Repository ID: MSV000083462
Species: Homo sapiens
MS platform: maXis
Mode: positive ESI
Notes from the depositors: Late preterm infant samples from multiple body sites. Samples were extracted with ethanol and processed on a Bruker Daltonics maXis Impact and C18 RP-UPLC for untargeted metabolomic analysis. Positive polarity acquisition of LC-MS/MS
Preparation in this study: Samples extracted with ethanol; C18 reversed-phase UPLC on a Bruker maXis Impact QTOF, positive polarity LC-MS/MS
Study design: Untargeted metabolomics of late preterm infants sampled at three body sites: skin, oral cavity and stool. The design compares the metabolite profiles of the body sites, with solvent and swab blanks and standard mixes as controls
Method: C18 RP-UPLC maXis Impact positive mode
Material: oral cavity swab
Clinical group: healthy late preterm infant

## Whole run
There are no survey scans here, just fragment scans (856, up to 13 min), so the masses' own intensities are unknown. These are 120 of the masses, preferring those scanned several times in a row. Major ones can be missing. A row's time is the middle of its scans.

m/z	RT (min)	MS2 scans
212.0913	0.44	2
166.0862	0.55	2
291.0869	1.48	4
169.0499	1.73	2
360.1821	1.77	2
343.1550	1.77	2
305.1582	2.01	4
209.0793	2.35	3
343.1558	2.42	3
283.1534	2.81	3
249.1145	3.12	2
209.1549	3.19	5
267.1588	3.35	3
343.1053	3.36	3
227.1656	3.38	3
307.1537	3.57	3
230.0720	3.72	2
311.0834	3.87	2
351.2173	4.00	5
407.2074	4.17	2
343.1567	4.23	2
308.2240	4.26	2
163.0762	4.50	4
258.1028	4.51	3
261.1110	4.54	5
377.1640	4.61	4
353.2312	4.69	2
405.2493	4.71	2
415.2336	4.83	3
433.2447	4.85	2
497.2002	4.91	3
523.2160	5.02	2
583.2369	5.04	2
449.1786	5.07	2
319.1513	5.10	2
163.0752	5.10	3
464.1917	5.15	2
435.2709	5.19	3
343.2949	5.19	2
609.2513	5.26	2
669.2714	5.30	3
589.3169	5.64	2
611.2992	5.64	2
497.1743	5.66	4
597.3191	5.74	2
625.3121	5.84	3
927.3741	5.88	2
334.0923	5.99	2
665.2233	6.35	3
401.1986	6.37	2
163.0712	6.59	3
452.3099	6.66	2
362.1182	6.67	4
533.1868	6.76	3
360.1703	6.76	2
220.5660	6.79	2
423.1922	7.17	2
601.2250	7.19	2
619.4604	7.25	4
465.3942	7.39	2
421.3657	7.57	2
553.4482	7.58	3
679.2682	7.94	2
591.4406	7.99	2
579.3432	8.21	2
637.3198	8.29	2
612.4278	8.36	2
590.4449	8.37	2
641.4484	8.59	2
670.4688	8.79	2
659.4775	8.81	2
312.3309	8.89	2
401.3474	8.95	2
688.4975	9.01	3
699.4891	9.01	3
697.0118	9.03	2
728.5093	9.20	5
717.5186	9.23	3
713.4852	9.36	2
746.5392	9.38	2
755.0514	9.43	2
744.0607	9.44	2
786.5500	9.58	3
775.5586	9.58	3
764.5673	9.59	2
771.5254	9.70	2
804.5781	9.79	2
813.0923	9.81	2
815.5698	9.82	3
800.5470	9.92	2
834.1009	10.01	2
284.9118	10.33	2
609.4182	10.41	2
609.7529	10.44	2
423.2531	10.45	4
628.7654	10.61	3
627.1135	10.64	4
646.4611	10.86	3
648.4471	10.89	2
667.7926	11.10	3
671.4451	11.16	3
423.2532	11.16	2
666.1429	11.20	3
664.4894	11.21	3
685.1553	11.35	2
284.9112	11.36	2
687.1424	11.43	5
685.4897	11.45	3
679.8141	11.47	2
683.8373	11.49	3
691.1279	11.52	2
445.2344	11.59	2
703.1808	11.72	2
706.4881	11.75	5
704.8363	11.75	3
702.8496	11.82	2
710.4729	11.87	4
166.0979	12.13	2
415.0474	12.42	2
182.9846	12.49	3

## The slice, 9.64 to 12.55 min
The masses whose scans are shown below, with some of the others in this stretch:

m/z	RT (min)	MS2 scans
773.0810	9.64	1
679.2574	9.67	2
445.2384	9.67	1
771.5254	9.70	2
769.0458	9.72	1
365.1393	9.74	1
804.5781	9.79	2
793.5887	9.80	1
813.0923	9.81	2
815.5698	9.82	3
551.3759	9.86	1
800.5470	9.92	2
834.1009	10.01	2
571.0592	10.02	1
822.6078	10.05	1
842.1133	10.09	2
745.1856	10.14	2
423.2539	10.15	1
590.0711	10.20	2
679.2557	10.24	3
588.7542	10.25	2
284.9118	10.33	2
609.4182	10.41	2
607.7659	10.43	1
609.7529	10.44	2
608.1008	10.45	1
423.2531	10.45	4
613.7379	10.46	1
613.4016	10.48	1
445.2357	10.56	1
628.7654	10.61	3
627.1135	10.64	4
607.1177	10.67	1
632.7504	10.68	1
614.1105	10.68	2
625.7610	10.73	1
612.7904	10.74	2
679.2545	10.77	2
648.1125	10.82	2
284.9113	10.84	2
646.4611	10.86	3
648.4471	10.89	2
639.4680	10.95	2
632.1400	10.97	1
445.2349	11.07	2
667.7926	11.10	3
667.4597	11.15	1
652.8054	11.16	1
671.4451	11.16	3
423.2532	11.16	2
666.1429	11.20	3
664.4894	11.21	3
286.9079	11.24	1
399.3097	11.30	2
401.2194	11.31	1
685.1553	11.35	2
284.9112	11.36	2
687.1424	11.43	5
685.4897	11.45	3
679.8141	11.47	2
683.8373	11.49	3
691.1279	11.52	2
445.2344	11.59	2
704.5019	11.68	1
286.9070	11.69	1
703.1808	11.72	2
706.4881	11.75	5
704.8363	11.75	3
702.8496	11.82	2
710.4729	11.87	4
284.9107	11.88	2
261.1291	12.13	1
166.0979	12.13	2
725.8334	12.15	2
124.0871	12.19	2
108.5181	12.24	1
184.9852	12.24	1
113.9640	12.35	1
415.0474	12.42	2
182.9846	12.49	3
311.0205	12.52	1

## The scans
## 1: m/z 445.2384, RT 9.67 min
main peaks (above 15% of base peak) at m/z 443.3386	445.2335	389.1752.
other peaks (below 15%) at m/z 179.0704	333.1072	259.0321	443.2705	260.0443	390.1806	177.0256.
Ion formula probably C20H39NaO7P+.

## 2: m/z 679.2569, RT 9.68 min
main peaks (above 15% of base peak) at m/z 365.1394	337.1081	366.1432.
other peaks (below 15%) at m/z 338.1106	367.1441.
Ranked ion formulas (unconfirmed): C31H44NaO15+, score 0.10.

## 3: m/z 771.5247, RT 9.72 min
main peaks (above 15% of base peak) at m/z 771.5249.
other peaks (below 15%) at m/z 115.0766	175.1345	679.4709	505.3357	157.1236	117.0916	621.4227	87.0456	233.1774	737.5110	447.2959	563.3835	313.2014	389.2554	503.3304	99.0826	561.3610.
Small ions: 99.0826 C6H11O+, 87.0456 C4H7O2+.

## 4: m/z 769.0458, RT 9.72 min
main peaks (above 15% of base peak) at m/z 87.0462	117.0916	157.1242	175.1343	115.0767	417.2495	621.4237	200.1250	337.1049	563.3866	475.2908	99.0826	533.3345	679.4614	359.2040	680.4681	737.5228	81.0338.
Small ions: 99.0826 C6H11O+, 87.0462 C4H7O2+.

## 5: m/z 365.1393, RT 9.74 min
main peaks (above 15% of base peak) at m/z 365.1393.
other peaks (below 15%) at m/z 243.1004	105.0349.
Ion formula probably C20H22NaO5+. This scan alone may not settle the call.
Assigned peaks: 105.0349 C7H5O+; 365.1393 C20H22NaO5+ (precursor)

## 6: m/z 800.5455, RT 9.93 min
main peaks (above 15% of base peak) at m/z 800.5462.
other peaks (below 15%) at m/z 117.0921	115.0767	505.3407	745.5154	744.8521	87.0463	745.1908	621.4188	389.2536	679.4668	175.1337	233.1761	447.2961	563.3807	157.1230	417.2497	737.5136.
Small ions: 87.0463 C4H7O2+.

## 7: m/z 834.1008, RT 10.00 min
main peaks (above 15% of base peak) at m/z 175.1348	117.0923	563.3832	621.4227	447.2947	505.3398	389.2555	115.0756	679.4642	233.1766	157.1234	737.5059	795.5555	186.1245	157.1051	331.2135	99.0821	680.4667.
No annotation.

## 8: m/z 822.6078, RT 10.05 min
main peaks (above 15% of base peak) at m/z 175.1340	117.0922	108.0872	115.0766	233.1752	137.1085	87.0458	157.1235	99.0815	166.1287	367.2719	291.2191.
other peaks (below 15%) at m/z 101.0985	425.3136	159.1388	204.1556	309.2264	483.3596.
Small ions: 137.1085 C8H13N2+, 87.0458 C4H7O2+.

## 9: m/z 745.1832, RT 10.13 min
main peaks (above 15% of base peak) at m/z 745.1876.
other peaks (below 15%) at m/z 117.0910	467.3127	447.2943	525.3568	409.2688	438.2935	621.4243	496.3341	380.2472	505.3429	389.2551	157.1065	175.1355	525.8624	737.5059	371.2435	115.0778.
Small ions: 115.0778 C6H11O2+.

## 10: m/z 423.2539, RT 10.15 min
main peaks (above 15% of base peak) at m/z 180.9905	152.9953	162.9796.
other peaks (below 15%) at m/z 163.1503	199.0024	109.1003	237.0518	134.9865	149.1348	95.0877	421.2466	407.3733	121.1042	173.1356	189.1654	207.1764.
Likely formula C20H39O7P ([M+H]+, ion C20H40O7P+). This scan alone may not settle the call.
Ranked candidates for C20H39O7P [M+H]+: dibutyl 2-dibutoxyphosphorylbutanedioate, CCCCOC(=O)CC(C(=O)OCCCC)P(=O)(OCCCC)OCCCC (0.30); (1,4-dioctoxy-1,4-dioxobutan-2-yl)phosphonic acid, CCCCCCCCOC(=O)CC(C(=O)OCCCCCCCC)P(=O)(O)O (0.11); something else (0.59)
Assigned peaks: 95.0877 C7H11+; 109.1003 C8H13+; 134.9865 C3H4O4P+; 149.1348 C11H17+; 152.9953 C3H6O5P+; 162.9796 C4H4O5P+; 163.1503 C12H19+; 180.9905 C4H6O6P+; 189.1654 C14H21+; 207.1764 C14H23O+; 237.0518 C8H14O6P+

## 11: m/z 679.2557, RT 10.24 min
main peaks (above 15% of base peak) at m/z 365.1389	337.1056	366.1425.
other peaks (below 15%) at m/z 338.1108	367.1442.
Ranked ion formulas (unconfirmed): C40H39O10+, score 0.19; C33H43O15+, score 0.15.

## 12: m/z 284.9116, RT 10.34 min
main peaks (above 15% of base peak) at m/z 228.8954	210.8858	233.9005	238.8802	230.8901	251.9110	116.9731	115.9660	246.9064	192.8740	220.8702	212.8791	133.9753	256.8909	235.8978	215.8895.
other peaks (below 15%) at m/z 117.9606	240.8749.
Likely inorganic or metal-containing ion.

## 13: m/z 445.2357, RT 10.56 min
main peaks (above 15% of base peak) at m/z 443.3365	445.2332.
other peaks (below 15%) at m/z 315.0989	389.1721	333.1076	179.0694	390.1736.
Ion formula probably C20H39NaO7P+. Much of the strong signal is not assigned to this ion.

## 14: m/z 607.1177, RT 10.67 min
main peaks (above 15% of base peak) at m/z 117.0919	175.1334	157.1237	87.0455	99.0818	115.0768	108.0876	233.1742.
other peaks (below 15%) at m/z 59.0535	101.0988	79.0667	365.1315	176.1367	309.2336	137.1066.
Small ions: 87.0455 C4H7O2+.

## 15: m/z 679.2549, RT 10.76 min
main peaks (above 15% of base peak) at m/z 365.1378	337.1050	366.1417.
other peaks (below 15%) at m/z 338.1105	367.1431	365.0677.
Ranked ion formulas (unconfirmed): C40H39O10+, score 0.14.

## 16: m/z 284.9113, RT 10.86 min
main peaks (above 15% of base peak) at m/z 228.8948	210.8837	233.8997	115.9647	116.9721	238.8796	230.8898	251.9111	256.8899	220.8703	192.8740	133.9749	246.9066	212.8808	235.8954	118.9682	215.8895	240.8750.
Likely inorganic or metal-containing ion.

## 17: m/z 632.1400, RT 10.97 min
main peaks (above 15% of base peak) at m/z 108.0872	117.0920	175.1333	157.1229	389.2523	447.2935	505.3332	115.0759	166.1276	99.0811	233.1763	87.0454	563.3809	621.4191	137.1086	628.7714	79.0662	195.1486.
Small ions: 137.1086 C8H13N2+, 87.0454 C4H7O2+.

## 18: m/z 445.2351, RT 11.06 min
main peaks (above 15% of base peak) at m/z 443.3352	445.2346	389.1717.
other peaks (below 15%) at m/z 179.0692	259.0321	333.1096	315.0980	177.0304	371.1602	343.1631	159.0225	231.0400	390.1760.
Ion formula probably C20H39NaO7P+.

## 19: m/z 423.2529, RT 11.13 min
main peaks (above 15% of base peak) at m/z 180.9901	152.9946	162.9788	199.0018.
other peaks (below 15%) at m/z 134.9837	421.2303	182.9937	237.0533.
Tentatively dibutyl 2-dibutoxyphosphorylbutanedioate, CCCCOC(=O)CC(C(=O)OCCCC)P(=O)(OCCCC)OCCCC (C20H39O7P, [M+H]+). This scan alone may not settle the call.
Ranked candidates for C20H39O7P [M+H]+: dibutyl 2-dibutoxyphosphorylbutanedioate, CCCCOC(=O)CC(C(=O)OCCCC)P(=O)(OCCCC)OCCCC (0.57); something else (0.43)
Assigned peaks: 134.9837 C3H4O4P+; 152.9946 C3H6O5P+; 162.9788 C4H4O5P+; 180.9901 C4H6O6P+; 237.0533 C8H14O6P+

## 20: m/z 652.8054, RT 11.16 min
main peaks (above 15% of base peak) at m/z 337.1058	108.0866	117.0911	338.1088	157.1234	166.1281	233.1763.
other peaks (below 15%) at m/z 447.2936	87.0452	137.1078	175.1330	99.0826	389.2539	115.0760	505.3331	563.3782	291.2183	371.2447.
Small ions: 99.0826 C6H11O+, 87.0452 C4H7O2+.

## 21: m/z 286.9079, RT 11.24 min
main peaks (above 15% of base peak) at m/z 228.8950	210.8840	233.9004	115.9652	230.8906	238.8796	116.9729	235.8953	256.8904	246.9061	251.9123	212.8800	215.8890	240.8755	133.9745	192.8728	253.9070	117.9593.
Likely inorganic or metal-containing ion.

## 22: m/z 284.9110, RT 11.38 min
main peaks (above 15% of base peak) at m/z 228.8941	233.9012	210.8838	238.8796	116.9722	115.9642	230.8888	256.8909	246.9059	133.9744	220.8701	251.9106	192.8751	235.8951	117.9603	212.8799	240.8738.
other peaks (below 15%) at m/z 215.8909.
Likely inorganic or metal-containing ion.

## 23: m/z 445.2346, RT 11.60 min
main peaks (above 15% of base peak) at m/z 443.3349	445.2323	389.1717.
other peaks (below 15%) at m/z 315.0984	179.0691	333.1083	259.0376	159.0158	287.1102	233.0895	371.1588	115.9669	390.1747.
Ion formula probably C20H39NaO7P+. Much of the strong signal is not assigned to this ion.

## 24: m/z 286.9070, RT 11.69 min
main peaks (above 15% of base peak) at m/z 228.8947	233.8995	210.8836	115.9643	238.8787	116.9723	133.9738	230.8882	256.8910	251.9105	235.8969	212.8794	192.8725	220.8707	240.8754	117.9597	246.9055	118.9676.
Likely inorganic or metal-containing ion.

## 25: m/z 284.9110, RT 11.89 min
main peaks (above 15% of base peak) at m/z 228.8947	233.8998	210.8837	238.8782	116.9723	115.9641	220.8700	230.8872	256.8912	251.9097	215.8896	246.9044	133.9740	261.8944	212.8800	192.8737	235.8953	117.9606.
Likely inorganic or metal-containing ion.

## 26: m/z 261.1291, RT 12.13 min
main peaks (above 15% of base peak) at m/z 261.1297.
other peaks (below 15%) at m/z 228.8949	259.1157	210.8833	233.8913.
Likely inorganic or metal-containing ion. This scan alone may not settle the call.

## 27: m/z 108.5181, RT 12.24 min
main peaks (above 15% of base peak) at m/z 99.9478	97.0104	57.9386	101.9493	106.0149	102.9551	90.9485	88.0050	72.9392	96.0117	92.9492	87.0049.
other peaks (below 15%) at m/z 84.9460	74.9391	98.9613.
Likely inorganic or metal-containing ion. This scan alone may not settle the call.

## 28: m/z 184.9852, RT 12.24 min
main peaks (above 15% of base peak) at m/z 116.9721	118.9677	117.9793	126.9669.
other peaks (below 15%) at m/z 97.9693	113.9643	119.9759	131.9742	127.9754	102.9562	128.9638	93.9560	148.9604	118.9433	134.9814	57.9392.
Likely inorganic or metal-containing ion.

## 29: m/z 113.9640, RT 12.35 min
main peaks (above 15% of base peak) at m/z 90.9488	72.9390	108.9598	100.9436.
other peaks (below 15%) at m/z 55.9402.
Likely inorganic or metal-containing ion.

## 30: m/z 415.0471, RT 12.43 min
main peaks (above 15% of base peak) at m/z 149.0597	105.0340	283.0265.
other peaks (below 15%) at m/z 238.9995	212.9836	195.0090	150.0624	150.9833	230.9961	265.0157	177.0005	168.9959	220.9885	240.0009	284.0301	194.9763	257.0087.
Ranked ion formulas (unconfirmed): C15H15N2O10S+, score 0.14.

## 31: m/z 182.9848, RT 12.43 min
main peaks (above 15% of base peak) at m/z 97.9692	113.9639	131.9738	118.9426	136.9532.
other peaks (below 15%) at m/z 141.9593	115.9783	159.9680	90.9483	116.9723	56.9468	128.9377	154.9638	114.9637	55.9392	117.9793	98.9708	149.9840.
Likely inorganic or metal-containing ion.

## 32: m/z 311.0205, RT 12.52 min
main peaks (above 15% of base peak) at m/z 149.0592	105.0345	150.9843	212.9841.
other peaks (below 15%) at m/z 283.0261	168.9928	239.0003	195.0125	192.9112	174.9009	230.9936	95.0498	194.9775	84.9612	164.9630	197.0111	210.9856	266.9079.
Losses from the precursor: CO to 283.0261. Ranked ion formulas (unconfirmed): C11H12NaO7S+, score 0.29.

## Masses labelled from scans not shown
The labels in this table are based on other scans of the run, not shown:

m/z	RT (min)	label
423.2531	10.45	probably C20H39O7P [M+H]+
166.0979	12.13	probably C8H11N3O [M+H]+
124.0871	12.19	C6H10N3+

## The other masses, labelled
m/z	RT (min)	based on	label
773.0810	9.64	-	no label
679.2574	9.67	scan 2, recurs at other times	no label (perhaps background, or a peak's tail)
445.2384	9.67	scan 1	tentatively C20H39NaO7P+
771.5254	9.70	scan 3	no label
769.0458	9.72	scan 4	no label
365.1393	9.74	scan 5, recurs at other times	tentatively C20H22NaO5+ (perhaps background, or a peak's tail)
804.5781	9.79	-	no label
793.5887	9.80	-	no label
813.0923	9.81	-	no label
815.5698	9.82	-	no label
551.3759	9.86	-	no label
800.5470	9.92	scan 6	no label
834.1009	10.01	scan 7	no label
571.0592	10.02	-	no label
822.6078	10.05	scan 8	no label
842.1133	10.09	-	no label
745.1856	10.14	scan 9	no label
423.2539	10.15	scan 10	probably C20H39O7P [M+H]+
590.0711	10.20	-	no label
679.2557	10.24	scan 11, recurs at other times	no label (perhaps background, or a peak's tail)
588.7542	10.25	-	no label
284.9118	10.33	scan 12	probably an inorganic or metal-containing ion
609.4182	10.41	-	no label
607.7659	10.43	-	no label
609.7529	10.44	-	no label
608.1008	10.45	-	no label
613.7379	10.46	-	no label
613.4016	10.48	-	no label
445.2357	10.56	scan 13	tentatively C20H39NaO7P+ (the spectrum may be mixed)
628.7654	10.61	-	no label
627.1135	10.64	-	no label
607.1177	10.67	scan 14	no label
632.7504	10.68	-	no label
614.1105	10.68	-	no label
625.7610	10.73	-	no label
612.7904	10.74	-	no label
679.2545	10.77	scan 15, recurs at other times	no label (perhaps background, or a peak's tail)
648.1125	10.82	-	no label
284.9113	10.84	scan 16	probably an inorganic or metal-containing ion
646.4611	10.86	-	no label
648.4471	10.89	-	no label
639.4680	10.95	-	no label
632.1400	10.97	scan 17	no label
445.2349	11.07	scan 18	tentatively C20H39NaO7P+
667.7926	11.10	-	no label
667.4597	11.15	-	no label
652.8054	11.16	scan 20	no label
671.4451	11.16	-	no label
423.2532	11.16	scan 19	tentatively dibutyl 2-dibutoxyphosphorylbutanedioate, C20H39O7P [M+H]+, usually a lab contaminant
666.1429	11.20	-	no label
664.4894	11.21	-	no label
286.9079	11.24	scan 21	probably an inorganic or metal-containing ion
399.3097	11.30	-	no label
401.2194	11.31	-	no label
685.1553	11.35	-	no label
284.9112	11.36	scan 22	probably an inorganic or metal-containing ion
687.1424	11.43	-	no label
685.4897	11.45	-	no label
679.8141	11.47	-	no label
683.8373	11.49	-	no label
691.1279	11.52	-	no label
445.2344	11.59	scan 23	tentatively C20H39NaO7P+ (the spectrum may be mixed)
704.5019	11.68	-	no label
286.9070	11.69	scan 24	probably an inorganic or metal-containing ion
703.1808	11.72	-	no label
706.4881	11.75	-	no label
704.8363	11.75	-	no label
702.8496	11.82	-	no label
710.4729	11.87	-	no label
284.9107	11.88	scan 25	probably an inorganic or metal-containing ion
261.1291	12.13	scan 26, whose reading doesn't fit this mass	no label
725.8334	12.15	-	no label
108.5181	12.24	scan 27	probably an inorganic or metal-containing ion
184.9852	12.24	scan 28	probably an inorganic or metal-containing ion
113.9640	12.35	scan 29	probably an inorganic or metal-containing ion
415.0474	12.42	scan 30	no label
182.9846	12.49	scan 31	probably an inorganic or metal-containing ion
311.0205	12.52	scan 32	no label